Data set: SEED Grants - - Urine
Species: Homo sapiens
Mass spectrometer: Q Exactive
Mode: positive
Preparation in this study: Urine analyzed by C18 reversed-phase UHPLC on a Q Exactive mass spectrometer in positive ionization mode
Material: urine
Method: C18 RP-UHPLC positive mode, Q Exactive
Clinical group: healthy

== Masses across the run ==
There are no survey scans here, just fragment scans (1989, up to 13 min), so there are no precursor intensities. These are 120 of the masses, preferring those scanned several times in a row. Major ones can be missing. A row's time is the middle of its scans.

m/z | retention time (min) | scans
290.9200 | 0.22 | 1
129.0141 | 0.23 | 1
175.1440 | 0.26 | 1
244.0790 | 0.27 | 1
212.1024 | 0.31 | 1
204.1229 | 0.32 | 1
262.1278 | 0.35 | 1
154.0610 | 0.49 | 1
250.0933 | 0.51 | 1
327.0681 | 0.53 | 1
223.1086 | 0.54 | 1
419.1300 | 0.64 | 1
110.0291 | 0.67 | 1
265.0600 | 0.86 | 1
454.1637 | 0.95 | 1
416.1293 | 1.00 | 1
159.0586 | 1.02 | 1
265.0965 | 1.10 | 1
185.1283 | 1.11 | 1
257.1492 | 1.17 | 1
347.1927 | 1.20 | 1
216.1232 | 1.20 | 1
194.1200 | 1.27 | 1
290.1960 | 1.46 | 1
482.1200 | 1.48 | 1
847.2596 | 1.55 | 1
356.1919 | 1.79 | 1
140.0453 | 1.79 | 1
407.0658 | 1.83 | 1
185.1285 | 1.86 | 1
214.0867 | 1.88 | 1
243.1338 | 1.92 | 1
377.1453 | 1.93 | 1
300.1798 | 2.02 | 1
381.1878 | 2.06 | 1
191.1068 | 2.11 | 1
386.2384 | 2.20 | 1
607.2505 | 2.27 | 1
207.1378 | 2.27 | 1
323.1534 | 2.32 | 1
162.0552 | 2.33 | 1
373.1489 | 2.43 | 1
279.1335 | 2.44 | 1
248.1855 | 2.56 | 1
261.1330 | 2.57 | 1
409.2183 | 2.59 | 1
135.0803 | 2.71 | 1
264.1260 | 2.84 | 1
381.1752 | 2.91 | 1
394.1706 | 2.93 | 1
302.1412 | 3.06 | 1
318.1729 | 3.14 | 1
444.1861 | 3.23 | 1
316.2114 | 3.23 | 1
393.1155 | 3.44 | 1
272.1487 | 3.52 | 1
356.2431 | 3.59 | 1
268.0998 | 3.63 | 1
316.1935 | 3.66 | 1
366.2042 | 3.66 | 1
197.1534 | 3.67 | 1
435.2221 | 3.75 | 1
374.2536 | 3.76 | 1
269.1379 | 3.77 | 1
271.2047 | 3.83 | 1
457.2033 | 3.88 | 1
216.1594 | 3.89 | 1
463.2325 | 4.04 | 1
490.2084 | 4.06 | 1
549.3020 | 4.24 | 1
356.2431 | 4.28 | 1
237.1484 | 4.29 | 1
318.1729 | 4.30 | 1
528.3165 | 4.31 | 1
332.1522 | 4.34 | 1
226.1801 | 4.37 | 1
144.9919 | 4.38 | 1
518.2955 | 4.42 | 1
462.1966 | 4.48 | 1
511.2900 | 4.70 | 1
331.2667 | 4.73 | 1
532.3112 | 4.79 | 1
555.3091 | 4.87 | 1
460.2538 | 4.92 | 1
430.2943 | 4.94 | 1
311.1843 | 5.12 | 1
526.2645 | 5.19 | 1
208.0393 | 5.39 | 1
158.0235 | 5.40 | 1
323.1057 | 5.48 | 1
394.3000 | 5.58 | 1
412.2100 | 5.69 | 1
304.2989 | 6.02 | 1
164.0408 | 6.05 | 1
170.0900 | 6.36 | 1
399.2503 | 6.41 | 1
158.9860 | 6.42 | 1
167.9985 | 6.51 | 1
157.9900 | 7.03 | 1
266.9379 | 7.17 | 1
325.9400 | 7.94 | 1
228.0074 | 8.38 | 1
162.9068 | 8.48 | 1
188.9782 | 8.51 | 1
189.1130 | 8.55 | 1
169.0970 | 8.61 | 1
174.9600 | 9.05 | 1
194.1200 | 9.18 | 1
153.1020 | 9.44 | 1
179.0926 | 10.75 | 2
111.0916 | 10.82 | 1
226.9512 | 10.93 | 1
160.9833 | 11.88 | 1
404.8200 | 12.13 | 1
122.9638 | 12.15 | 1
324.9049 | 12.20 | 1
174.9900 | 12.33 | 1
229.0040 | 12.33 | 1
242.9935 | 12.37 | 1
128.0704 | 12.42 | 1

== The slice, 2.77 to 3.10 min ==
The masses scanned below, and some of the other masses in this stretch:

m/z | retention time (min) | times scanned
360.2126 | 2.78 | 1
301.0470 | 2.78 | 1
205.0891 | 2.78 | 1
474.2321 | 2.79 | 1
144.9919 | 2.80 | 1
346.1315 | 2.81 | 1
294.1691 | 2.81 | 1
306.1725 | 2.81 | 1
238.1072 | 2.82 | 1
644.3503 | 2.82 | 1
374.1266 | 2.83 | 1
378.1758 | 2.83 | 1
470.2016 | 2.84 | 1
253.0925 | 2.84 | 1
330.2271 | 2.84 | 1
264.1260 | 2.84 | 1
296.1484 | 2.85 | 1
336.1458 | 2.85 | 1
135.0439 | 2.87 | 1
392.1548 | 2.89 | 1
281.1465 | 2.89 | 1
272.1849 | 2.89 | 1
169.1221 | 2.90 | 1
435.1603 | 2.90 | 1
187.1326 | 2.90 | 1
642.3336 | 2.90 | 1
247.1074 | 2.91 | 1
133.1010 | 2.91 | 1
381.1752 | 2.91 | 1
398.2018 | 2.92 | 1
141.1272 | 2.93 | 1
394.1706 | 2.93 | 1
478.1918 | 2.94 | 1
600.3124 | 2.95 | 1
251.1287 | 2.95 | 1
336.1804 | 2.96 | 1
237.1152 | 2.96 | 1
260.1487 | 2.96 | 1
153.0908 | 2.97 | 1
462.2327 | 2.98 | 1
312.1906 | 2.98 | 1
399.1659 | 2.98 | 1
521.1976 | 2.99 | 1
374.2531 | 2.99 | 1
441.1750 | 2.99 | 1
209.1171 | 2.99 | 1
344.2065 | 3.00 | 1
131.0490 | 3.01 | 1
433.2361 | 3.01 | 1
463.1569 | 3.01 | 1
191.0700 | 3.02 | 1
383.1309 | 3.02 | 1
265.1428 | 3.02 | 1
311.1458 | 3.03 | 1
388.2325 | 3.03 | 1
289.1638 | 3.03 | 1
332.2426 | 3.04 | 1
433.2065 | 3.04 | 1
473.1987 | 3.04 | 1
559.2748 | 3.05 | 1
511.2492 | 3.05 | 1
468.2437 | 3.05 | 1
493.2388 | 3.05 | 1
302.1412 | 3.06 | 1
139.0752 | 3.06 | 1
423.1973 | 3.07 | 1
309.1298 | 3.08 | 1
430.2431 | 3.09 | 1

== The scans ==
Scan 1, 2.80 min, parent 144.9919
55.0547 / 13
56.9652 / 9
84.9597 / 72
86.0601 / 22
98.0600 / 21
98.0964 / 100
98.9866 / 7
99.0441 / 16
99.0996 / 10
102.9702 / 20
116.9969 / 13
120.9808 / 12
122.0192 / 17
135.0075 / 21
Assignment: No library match. No confident formula. Losses from the precursor: CO to 116.9969.

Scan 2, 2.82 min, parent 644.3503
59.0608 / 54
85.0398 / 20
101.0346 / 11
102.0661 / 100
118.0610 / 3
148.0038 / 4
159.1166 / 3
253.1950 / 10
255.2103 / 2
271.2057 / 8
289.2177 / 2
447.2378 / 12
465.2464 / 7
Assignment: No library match. No confident formula. Small ions: 102.0661 C3H8N3O+, 101.0346 C3H5N2O2+, 85.0398 C3H5N2O+, 59.0608 C2H7N2+.

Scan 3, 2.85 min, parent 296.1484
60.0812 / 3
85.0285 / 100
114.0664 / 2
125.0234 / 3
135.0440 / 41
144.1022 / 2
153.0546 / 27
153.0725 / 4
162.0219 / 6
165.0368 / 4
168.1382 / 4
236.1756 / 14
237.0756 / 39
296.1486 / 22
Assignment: Tentative composition C15H22NO5+. Confidence 0.51.
Peaks: m/z 85.0285 C4H5O2+; m/z 135.0440 C8H7O2+; m/z 153.0546 C8H9O3+; m/z 168.1382 C10H18NO+; m/z 237.0756 C12H13O5+; m/z 296.1486 precursor

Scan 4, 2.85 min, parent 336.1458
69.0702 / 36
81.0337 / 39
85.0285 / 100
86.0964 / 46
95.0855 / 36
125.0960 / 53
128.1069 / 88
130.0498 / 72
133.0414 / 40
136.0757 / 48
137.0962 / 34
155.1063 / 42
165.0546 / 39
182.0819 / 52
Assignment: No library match. No confident formula. Small ions: 137.0962 C9H13O+, 136.0757 C8H10NO+, 130.0498 C5H8NO3+, 128.1069 C7H14NO+, 125.0960 C8H13O+, 95.0855 C7H11+, 86.0964 C5H12N+, 85.0285 C4H5O2+, 81.0337 C5H5O+, 69.0702 C5H9+. Often a marker: 136.0757 (tyrosine immonium), 86.0964 (leucine or isoleucine immonium); isomers are possible.

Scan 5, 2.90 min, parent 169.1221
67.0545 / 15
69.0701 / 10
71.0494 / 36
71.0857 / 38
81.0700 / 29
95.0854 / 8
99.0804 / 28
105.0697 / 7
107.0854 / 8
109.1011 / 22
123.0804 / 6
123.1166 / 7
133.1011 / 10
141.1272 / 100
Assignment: Ion formula C10H17O2+; adduct and structure open. Confidence 1.00.
Peaks: m/z 67.0545 C5H7+; m/z 69.0701 C5H9+; m/z 71.0494 C4H7O+; m/z 71.0857 C5H11+; m/z 81.0700 C6H9+; m/z 95.0854 C7H11+; m/z 99.0804 C6H11O+; m/z 105.0697 C8H9+; m/z 107.0854 C8H11+; m/z 109.1011 C8H13+; m/z 123.0804 C8H11O+; m/z 123.1166 C9H15+; m/z 133.1011 C10H13+; m/z 141.1272 C9H17O+

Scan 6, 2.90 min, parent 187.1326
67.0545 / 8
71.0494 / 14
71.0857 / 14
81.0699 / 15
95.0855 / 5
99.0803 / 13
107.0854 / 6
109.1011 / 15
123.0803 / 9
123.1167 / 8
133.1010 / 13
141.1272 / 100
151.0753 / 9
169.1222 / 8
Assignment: Ion formula C10H19O3+; adduct and structure open. Confidence 1.00.
Peaks: m/z 67.0545 C5H7+; m/z 71.0494 C4H7O+; m/z 71.0857 C5H11+; m/z 81.0699 C6H9+; m/z 95.0855 C7H11+; m/z 99.0803 C6H11O+; m/z 107.0854 C8H11+; m/z 109.1011 C8H13+; m/z 123.0803 C8H11O+; m/z 123.1167 C9H15+; m/z 133.1010 C10H13+; m/z 141.1272 C9H17O+; m/z 169.1222 C10H17O2+

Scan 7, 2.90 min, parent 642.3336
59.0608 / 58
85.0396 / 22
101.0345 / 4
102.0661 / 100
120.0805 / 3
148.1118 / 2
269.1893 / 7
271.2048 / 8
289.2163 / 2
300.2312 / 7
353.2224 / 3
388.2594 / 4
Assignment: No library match. No confident formula. Small ions: 102.0661 C3H8N3O+, 85.0396 C3H5N2O+, 59.0608 C2H7N2+.

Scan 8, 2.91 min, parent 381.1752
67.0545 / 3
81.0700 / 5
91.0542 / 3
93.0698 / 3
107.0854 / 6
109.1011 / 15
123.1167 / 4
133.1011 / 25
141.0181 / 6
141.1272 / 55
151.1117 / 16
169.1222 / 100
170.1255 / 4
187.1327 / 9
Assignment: C16H29O10+; most likely C16H28O10 as [M+H]+. No structure assigned. Confidence 0.98.
Peaks: m/z 81.0700 C6H9+; m/z 107.0854 C8H11+; m/z 109.1011 C8H13+; m/z 123.1167 C9H15+; m/z 133.1011 C10H13+; m/z 141.0181 C6H5O4+; m/z 141.1272 C9H17O+; m/z 151.1117 C10H15O+; m/z 169.1222 C10H17O2+; m/z 187.1327 C10H19O3+

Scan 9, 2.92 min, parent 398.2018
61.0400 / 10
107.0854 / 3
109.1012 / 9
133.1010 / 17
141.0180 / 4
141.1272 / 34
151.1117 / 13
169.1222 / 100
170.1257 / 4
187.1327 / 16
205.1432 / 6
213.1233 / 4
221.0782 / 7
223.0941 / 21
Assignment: Elutes with scan 8, and the two masses fit one molecule, C16H28O10, as [M+H]+ there and [M+NH4]+ here. That would make the ion C16H32NO10+.
Peaks: m/z 109.1012 C8H13+; m/z 133.1010 C10H13+; m/z 141.0180 C6H5O4+; m/z 141.1272 C9H17O+; m/z 151.1117 C10H15O+; m/z 169.1222 C10H17O2+; m/z 187.1327 C10H19O3+; m/z 205.1432 C10H21O4+

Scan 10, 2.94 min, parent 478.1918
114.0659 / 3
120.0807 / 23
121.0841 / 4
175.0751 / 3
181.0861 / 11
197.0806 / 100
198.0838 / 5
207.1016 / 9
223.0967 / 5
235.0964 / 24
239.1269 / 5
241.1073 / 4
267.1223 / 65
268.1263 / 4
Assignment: Ion formula C20H32NO12+; adduct and structure open. Confidence 0.95.
Peaks: m/z 181.0861 C10H13O3+; m/z 197.0806 C10H13O4+; m/z 207.1016 C12H15O3+; m/z 223.0967 C12H15O4+; m/z 235.0964 C13H15O4+; m/z 239.1269 C13H19O4+; m/z 241.1073 C12H17O5+; m/z 267.1223 C14H19O5+

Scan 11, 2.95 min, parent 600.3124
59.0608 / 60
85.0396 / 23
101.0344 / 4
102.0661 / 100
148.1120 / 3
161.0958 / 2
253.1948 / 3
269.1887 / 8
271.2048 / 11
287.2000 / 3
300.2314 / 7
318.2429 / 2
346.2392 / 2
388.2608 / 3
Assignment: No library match. Formula candidates: C28H46N3O11+ 0.11. Small ions: 102.0661 C3H8N3O+, 85.0396 C3H5N2O+, 59.0608 C2H7N2+.

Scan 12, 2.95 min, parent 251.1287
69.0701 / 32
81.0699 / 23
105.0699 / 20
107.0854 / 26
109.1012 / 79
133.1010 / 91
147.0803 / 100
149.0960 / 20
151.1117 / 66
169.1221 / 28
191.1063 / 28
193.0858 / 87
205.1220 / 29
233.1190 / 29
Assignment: Ion formula C14H19O4+; adduct and structure open. May be an in-source fragment. Confidence 1.00.
Peaks: m/z 69.0701 C5H9+; m/z 81.0699 C6H9+; m/z 105.0699 C8H9+; m/z 107.0854 C8H11+; m/z 109.1012 C8H13+; m/z 133.1010 C10H13+; m/z 147.0803 C10H11O+; m/z 149.0960 C10H13O+; m/z 151.1117 C10H15O+; m/z 169.1221 C10H17O2+; m/z 191.1063 C12H15O2+; m/z 193.0858 C11H13O3+; m/z 205.1220 C13H17O2+

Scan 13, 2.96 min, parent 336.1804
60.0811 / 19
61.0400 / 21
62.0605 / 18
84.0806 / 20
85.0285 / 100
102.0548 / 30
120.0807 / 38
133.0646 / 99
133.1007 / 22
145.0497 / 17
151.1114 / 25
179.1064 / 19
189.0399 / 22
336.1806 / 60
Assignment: Ion formula C18H26NO5+; adduct and structure open. Confidence 1.00.
Peaks: m/z 60.0811 C3H10N+; m/z 62.0605 C2H8NO+; m/z 84.0806 C5H10N+; m/z 85.0285 C4H5O2+; m/z 102.0548 C4H8NO2+; m/z 120.0807 C8H10N+; m/z 133.0646 C9H9O+; m/z 133.1007 C10H13+; m/z 145.0497 C6H9O4+; m/z 151.1114 C10H15O+; m/z 179.1064 C11H15O2+; m/z 336.1806 precursor

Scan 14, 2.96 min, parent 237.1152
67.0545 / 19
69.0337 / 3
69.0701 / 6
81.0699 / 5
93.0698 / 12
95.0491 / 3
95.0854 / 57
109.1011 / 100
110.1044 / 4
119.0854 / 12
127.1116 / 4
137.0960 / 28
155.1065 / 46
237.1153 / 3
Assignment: C10H21O4S+; most likely C10H20O4S as [M+H]+. No structure assigned. Confidence 0.93. Likely class: Hydroxy acids and derivatives.
Peaks: m/z 67.0545 C5H7+; m/z 69.0701 C5H9+; m/z 81.0699 C6H9+; m/z 93.0698 C7H9+; m/z 95.0854 C7H11+; m/z 109.1011 C8H13+; m/z 119.0854 C9H11+; m/z 127.1116 C8H15O+; m/z 137.0960 C9H13O+; m/z 155.1065 C9H15O2+; m/z 237.1153 precursor
Possible structures for C10H20O4S [M+H]+ (probability): C[S+]([O-])CCCCCCC(O)CC(=O)O (in silico): 0.07; C[S+]([O-])CCCCCC(O)CCC(=O)O (in silico): 0.04; not listed: 0.89

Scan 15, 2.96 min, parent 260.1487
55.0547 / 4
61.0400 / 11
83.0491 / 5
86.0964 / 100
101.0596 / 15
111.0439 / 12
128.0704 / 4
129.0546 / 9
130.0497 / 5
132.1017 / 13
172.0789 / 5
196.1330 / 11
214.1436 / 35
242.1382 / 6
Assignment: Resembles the [M+H]+ spectrum of 3-hydroxypentanoyl leucine (CCC(O)CC(=O)NC(CC(C)C)C(=O)O, m/z 232.1543); the precursor differs by +CO. That gives C12H21NO5 ([M+H]+). Treat the relationship as a lead only.
Peaks: m/z 55.0547 C4H7+; m/z 83.0491 C5H7O+; m/z 86.0964 C5H12N+; m/z 101.0596 C5H9O2+; m/z 111.0439 C6H7O2+; m/z 128.0704 C6H10NO2+; m/z 129.0546 C6H9O3+; m/z 132.1017 C6H14NO2+; m/z 196.1330 C11H18NO2+; m/z 214.1436 C11H20NO3+; m/z 242.1382 C12H20NO4+

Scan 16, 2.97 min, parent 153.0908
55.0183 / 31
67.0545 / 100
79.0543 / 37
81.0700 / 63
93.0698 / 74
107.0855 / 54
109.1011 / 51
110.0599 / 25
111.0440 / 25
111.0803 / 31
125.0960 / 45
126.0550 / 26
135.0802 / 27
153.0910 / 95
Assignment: Ion formula C9H13O2+; adduct and structure open. Confidence 1.00.
Peaks: m/z 55.0183 C3H3O+; m/z 67.0545 C5H7+; m/z 79.0543 C6H7+; m/z 81.0700 C6H9+; m/z 93.0698 C7H9+; m/z 107.0855 C8H11+; m/z 109.1011 C8H13+; m/z 111.0440 C6H7O2+; m/z 111.0803 C7H11O+; m/z 125.0960 C8H13O+; m/z 135.0802 C9H11O+; m/z 153.0910 precursor

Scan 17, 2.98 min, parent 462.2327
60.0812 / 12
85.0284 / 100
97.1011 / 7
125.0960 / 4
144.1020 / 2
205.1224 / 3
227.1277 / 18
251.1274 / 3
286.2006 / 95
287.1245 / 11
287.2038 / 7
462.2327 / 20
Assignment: Ion formula C21H36NO10+; adduct and structure open. Confidence 0.99. Likely class: Fatty Acyls.
Peaks: m/z 60.0812 C3H10N+; m/z 85.0284 C4H5O2+; m/z 97.1011 C7H13+; m/z 227.1277 C12H19O4+; m/z 286.2006 C15H28NO4+; m/z 462.2327 precursor

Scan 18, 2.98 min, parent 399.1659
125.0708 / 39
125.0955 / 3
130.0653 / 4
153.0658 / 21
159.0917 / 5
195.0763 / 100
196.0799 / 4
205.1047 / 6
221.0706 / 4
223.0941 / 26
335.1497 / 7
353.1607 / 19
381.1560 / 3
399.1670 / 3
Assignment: C20H23N4O5+; most likely C20H22N4O5 as [M+H]+. No structure assigned. Confidence 1.00.
Peaks: m/z 125.0708 C6H9N2O+; m/z 153.0658 C7H9N2O2+; m/z 159.0917 C10H11N2+; m/z 195.0763 C9H11N2O3+; m/z 221.0706 C14H9N2O+; m/z 223.0941 C10H13N3O3+•; m/z 335.1497 C19H19N4O2+; m/z 353.1607 C19H21N4O3+; m/z 399.1670 precursor
Possible structures for C20H22N4O5 [M+H]+ (probability): O=C(CC1NC(=O)C2CCCN2C1=O)NC(Cc1c[nH]c2ccccc12)C(=O)O (in silico): 0.21; not listed: 0.79

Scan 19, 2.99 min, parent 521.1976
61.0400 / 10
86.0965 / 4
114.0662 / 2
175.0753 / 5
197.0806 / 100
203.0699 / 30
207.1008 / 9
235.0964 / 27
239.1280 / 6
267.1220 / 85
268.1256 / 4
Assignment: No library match. Formula candidates: C21H33N2O13+ 0.60. Under C21H33N2O13+: fragments: 267.1220 C14H19O5+, 239.1280 C13H19O4+, 235.0964 C13H15O4+, 207.1008 C12H15O3+, 203.0699 C12H11O3+, 197.0806 C10H13O4+, 175.0753 C11H11O2+, 86.0965 C5H12N+.

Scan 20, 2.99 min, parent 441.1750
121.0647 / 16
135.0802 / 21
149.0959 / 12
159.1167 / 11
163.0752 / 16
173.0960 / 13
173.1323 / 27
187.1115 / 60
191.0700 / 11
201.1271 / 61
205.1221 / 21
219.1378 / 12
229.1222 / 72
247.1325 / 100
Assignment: C21H29O10+; most likely C21H28O10 as [M+H]+. No structure assigned. Confidence 0.98.
Peaks: m/z 121.0647 C8H9O+; m/z 135.0802 C9H11O+; m/z 149.0959 C10H13O+; m/z 159.1167 C12H15+; m/z 163.0752 C10H11O2+; m/z 173.0960 C12H13O+; m/z 173.1323 C13H17+; m/z 187.1115 C13H15O+; m/z 191.0700 C11H11O3+; m/z 201.1271 C14H17O+; m/z 205.1221 C13H17O2+; m/z 219.1378 C14H19O2+; m/z 229.1222 C15H17O2+; m/z 247.1325 C15H19O3+

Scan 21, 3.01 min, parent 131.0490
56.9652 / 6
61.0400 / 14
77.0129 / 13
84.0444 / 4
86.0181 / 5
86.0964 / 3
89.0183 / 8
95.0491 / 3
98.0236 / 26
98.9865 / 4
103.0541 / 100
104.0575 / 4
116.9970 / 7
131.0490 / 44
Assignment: Ion formula C9H7O+; adduct and structure open. Confidence 0.94.
Peaks: m/z 103.0541 C8H7+; m/z 131.0490 precursor
Possible structures (probability): Indenone, O=C1C=Cc2ccccc21 as [M+H]+: 0.05; Cinnamic acid, O=C(O)C=Cc1ccccc1 as [M+H-H2O]+: 0.05; not listed: 0.90

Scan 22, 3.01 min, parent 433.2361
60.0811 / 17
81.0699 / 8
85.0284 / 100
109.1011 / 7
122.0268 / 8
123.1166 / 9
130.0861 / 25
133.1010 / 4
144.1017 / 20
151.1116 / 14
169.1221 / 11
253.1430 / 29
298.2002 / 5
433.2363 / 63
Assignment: C20H37N2O6S+; most likely C20H36N2O6S as [M+H]+. No structure assigned. Confidence 0.93.
Peaks: m/z 60.0811 C3H10N+; m/z 81.0699 C6H9+; m/z 85.0284 C4H5O2+; m/z 109.1011 C8H13+; m/z 122.0268 C3H8NO2S+; m/z 123.1166 C9H15+; m/z 130.0861 C6H12NO2+; m/z 133.1010 C10H13+; m/z 144.1017 C7H14NO2+; m/z 151.1116 C10H15O+; m/z 169.1221 C10H17O2+; m/z 253.1430 C14H21O4+; m/z 298.2002 C16H28NO4+; m/z 433.2363 precursor
Possible structures for C20H36N2O6S [M+H]+ (probability): CCCCCC=CC(CC(=O)OC(CC(=O)[O-])C[N+](C)(C)C)SCC(N)C(=O)O (in silico): 0.14; CCCCCC=CC(CC(=O)OC(CCC(=O)[O-])[N+](C)(C)C)SCC(N)C(=O)O (in silico): 0.03; not listed: 0.83

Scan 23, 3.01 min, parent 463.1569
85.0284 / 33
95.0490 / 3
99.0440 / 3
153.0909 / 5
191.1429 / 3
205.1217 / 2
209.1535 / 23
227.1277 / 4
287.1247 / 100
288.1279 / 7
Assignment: Comes out with scan 20, and the two masses fit one molecule, C21H28O10, as [M+H]+ there and [M+Na]+ here. So this ion is probably C21H28NaO10+.
Peaks: m/z 85.0284 C4H5O2+; m/z 153.0909 C9H13O2+; m/z 209.1535 C13H21O2+; m/z 287.1247 C15H20NaO4+

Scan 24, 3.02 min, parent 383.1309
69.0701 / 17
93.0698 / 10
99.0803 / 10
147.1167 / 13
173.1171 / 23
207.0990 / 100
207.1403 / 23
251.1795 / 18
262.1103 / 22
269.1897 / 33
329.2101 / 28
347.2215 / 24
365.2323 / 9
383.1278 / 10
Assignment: C16H24NaO9+; most likely C16H24O9 as [M+Na]+. No structure assigned. Confidence 0.93.
Peaks: m/z 69.0701 C5H9+; m/z 93.0698 C7H9+; m/z 99.0803 C6H11O+; m/z 147.1167 C11H15+; m/z 173.1171 C9H17O3+; m/z 207.0990 C10H16NaO3+; m/z 383.1278 precursor

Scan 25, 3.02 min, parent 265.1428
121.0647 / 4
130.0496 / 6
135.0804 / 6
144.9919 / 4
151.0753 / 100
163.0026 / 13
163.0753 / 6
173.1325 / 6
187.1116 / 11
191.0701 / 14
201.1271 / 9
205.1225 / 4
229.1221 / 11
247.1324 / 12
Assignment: Ion formula C15H21O4+; adduct and structure open. Confidence 0.99.
Peaks: m/z 121.0647 C8H9O+; m/z 135.0804 C9H11O+; m/z 151.0753 C9H11O2+; m/z 163.0753 C10H11O2+; m/z 173.1325 C13H17+; m/z 187.1116 C13H15O+; m/z 191.0701 C11H11O3+; m/z 201.1271 C14H17O+; m/z 205.1225 C13H17O2+; m/z 229.1221 C15H17O2+; m/z 247.1324 C15H19O3+

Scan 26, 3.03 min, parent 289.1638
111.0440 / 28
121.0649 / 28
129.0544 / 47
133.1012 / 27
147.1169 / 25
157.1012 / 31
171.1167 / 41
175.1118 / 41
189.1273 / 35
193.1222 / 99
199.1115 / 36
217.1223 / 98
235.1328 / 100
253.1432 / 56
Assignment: C14H25O6+; most likely C14H24O6 as [M+H]+. No structure assigned. Confidence 0.96.
Peaks: m/z 111.0440 C6H7O2+; m/z 121.0649 C8H9O+; m/z 129.0544 C6H9O3+; m/z 133.1012 C10H13+; m/z 147.1169 C11H15+; m/z 157.1012 C12H13+; m/z 171.1167 C13H15+; m/z 175.1118 C12H15O+; m/z 189.1273 C13H17O+; m/z 193.1222 C12H17O2+; m/z 199.1115 C14H15O+; m/z 217.1223 C14H17O2+; m/z 235.1328 C14H19O3+; m/z 253.1432 C14H21O4+

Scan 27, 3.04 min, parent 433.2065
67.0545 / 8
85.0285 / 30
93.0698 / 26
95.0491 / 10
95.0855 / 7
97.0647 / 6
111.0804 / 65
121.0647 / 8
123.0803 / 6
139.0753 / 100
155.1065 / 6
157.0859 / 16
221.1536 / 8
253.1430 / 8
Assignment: Ion formula C20H33O10+; adduct and structure open. Confidence 0.93.
Peaks: m/z 67.0545 C5H7+; m/z 85.0285 C4H5O2+; m/z 93.0698 C7H9+; m/z 95.0491 C6H7O+; m/z 95.0855 C7H11+; m/z 97.0647 C6H9O+; m/z 111.0804 C7H11O+; m/z 121.0647 C8H9O+; m/z 123.0803 C8H11O+; m/z 139.0753 C8H11O2+; m/z 155.1065 C9H15O2+; m/z 157.0859 C8H13O3+; m/z 221.1536 C14H21O2+; m/z 253.1430 C14H21O4+

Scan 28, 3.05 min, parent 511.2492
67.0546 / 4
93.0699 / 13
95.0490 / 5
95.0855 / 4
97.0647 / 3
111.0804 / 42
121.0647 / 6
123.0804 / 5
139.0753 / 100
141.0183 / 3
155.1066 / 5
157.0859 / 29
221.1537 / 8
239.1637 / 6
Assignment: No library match. No confident formula. Small ions: 157.0859 C8H13O3+, 155.1066 C9H15O2+, 121.0647 C8H9O+, 111.0804 C7H11O+, 95.0490 C6H7O+, 93.0699 C7H9+.

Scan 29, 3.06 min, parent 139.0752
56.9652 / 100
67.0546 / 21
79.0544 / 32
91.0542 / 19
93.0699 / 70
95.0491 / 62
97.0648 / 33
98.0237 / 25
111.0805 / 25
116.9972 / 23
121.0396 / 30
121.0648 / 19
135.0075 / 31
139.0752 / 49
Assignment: Ion formula C8H11O2+; adduct and structure open. Confidence 0.99.
Peaks: m/z 67.0546 C5H7+; m/z 79.0544 C6H7+; m/z 91.0542 C7H7+; m/z 93.0699 C7H9+; m/z 95.0491 C6H7O+; m/z 97.0648 C6H9O+; m/z 111.0805 C7H11O+; m/z 121.0648 C8H9O+; m/z 139.0752 precursor

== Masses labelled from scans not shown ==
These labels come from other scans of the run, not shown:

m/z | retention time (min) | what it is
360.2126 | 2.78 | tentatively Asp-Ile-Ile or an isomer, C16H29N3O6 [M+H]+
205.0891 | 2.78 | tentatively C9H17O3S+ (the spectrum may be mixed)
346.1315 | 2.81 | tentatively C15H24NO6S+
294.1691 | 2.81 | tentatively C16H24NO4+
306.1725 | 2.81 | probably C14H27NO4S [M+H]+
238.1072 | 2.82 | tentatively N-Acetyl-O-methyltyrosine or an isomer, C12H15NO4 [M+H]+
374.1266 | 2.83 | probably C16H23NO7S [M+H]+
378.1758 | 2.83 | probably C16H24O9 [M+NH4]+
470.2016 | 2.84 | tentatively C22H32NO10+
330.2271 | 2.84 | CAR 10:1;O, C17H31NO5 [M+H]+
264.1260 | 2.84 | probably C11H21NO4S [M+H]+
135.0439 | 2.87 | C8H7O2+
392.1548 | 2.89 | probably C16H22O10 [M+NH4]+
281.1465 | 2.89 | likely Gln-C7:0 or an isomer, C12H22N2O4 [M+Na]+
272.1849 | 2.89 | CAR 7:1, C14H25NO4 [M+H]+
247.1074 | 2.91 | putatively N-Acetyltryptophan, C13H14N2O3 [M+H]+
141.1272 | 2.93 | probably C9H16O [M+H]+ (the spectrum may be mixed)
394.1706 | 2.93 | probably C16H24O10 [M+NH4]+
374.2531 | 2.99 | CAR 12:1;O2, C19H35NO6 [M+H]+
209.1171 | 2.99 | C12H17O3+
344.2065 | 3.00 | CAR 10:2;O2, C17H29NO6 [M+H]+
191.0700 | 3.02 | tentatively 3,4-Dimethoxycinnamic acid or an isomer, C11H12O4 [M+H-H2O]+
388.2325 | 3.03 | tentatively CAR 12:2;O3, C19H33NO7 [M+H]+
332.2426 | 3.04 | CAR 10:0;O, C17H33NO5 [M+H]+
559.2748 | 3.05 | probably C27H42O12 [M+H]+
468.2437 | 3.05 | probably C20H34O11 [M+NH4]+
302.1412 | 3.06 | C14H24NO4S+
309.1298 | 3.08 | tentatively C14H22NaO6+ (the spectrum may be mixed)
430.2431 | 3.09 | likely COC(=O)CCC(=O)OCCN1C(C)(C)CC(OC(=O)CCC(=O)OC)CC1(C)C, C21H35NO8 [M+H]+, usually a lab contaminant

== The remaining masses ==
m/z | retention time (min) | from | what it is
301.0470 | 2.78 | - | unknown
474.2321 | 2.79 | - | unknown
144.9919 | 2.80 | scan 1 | unknown
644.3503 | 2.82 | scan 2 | unknown
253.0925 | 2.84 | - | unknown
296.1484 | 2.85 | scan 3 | tentatively C15H22NO5+
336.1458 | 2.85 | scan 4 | unknown
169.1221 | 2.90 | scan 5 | C10H17O2+
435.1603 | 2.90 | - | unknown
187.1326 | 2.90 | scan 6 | C10H19O3+
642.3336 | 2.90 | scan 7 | unknown
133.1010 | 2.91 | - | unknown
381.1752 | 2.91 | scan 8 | probably C16H28O10 [M+H]+
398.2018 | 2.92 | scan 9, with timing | probably [M+NH4]+ of the molecule that gives 381.1752 (C16H28O10)
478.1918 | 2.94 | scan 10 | C20H32NO12+
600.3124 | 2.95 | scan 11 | unknown
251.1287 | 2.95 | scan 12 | C14H19O4+
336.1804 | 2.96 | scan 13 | C18H26NO5+
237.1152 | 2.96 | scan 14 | probably C10H20O4S [M+H]+
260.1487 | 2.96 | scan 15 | probably C12H21NO5 [M+H]+
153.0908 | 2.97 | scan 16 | C9H13O2+
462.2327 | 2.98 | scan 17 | C21H36NO10+
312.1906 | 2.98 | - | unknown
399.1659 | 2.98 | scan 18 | probably C20H22N4O5 [M+H]+
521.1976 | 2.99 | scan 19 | unknown
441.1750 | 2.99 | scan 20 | probably C21H28O10 [M+H]+
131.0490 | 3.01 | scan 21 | C9H7O+
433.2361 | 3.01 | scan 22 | probably C20H36N2O6S [M+H]+
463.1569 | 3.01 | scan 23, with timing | probably [M+Na]+ of the molecule that gives 441.1750 (C21H28O10)
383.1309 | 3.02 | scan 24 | probably C16H24O9 [M+Na]+
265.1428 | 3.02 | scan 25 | C15H21O4+
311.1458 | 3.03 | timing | probably [M+Na]+ of the molecule that gives 289.1638 (C14H24O6)
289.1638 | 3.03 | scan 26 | probably C14H24O6 [M+H]+
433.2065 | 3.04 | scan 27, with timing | probably [M+H-H2O]+ of the molecule that gives 468.2437 (C20H34O11)
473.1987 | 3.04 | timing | probably [M+Na]+ of the molecule that gives 468.2437 (C20H34O11)
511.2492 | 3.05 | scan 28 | unknown
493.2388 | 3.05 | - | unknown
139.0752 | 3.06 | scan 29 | C8H11O2+
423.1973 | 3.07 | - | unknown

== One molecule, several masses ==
- At 2.91 min, 2 masses probably come from one molecule, C16H28O10: 381.1752 [M+H]+ and 398.2018 [M+NH4]+.
- At 2.99 min, 2 masses probably come from one molecule, C21H28O10: 441.1750 [M+H]+ and 463.1569 [M+Na]+.
- At 3.03 min, 2 masses probably come from one molecule, C14H24O6: 289.1638 [M+H]+ and 311.1458 [M+Na]+.
- At 3.05 min, 3 masses probably come from one molecule, C20H34O11: 468.2437 [M+NH4]+, 473.1987 [M+Na]+ and 433.2065 [M+H-H2O]+.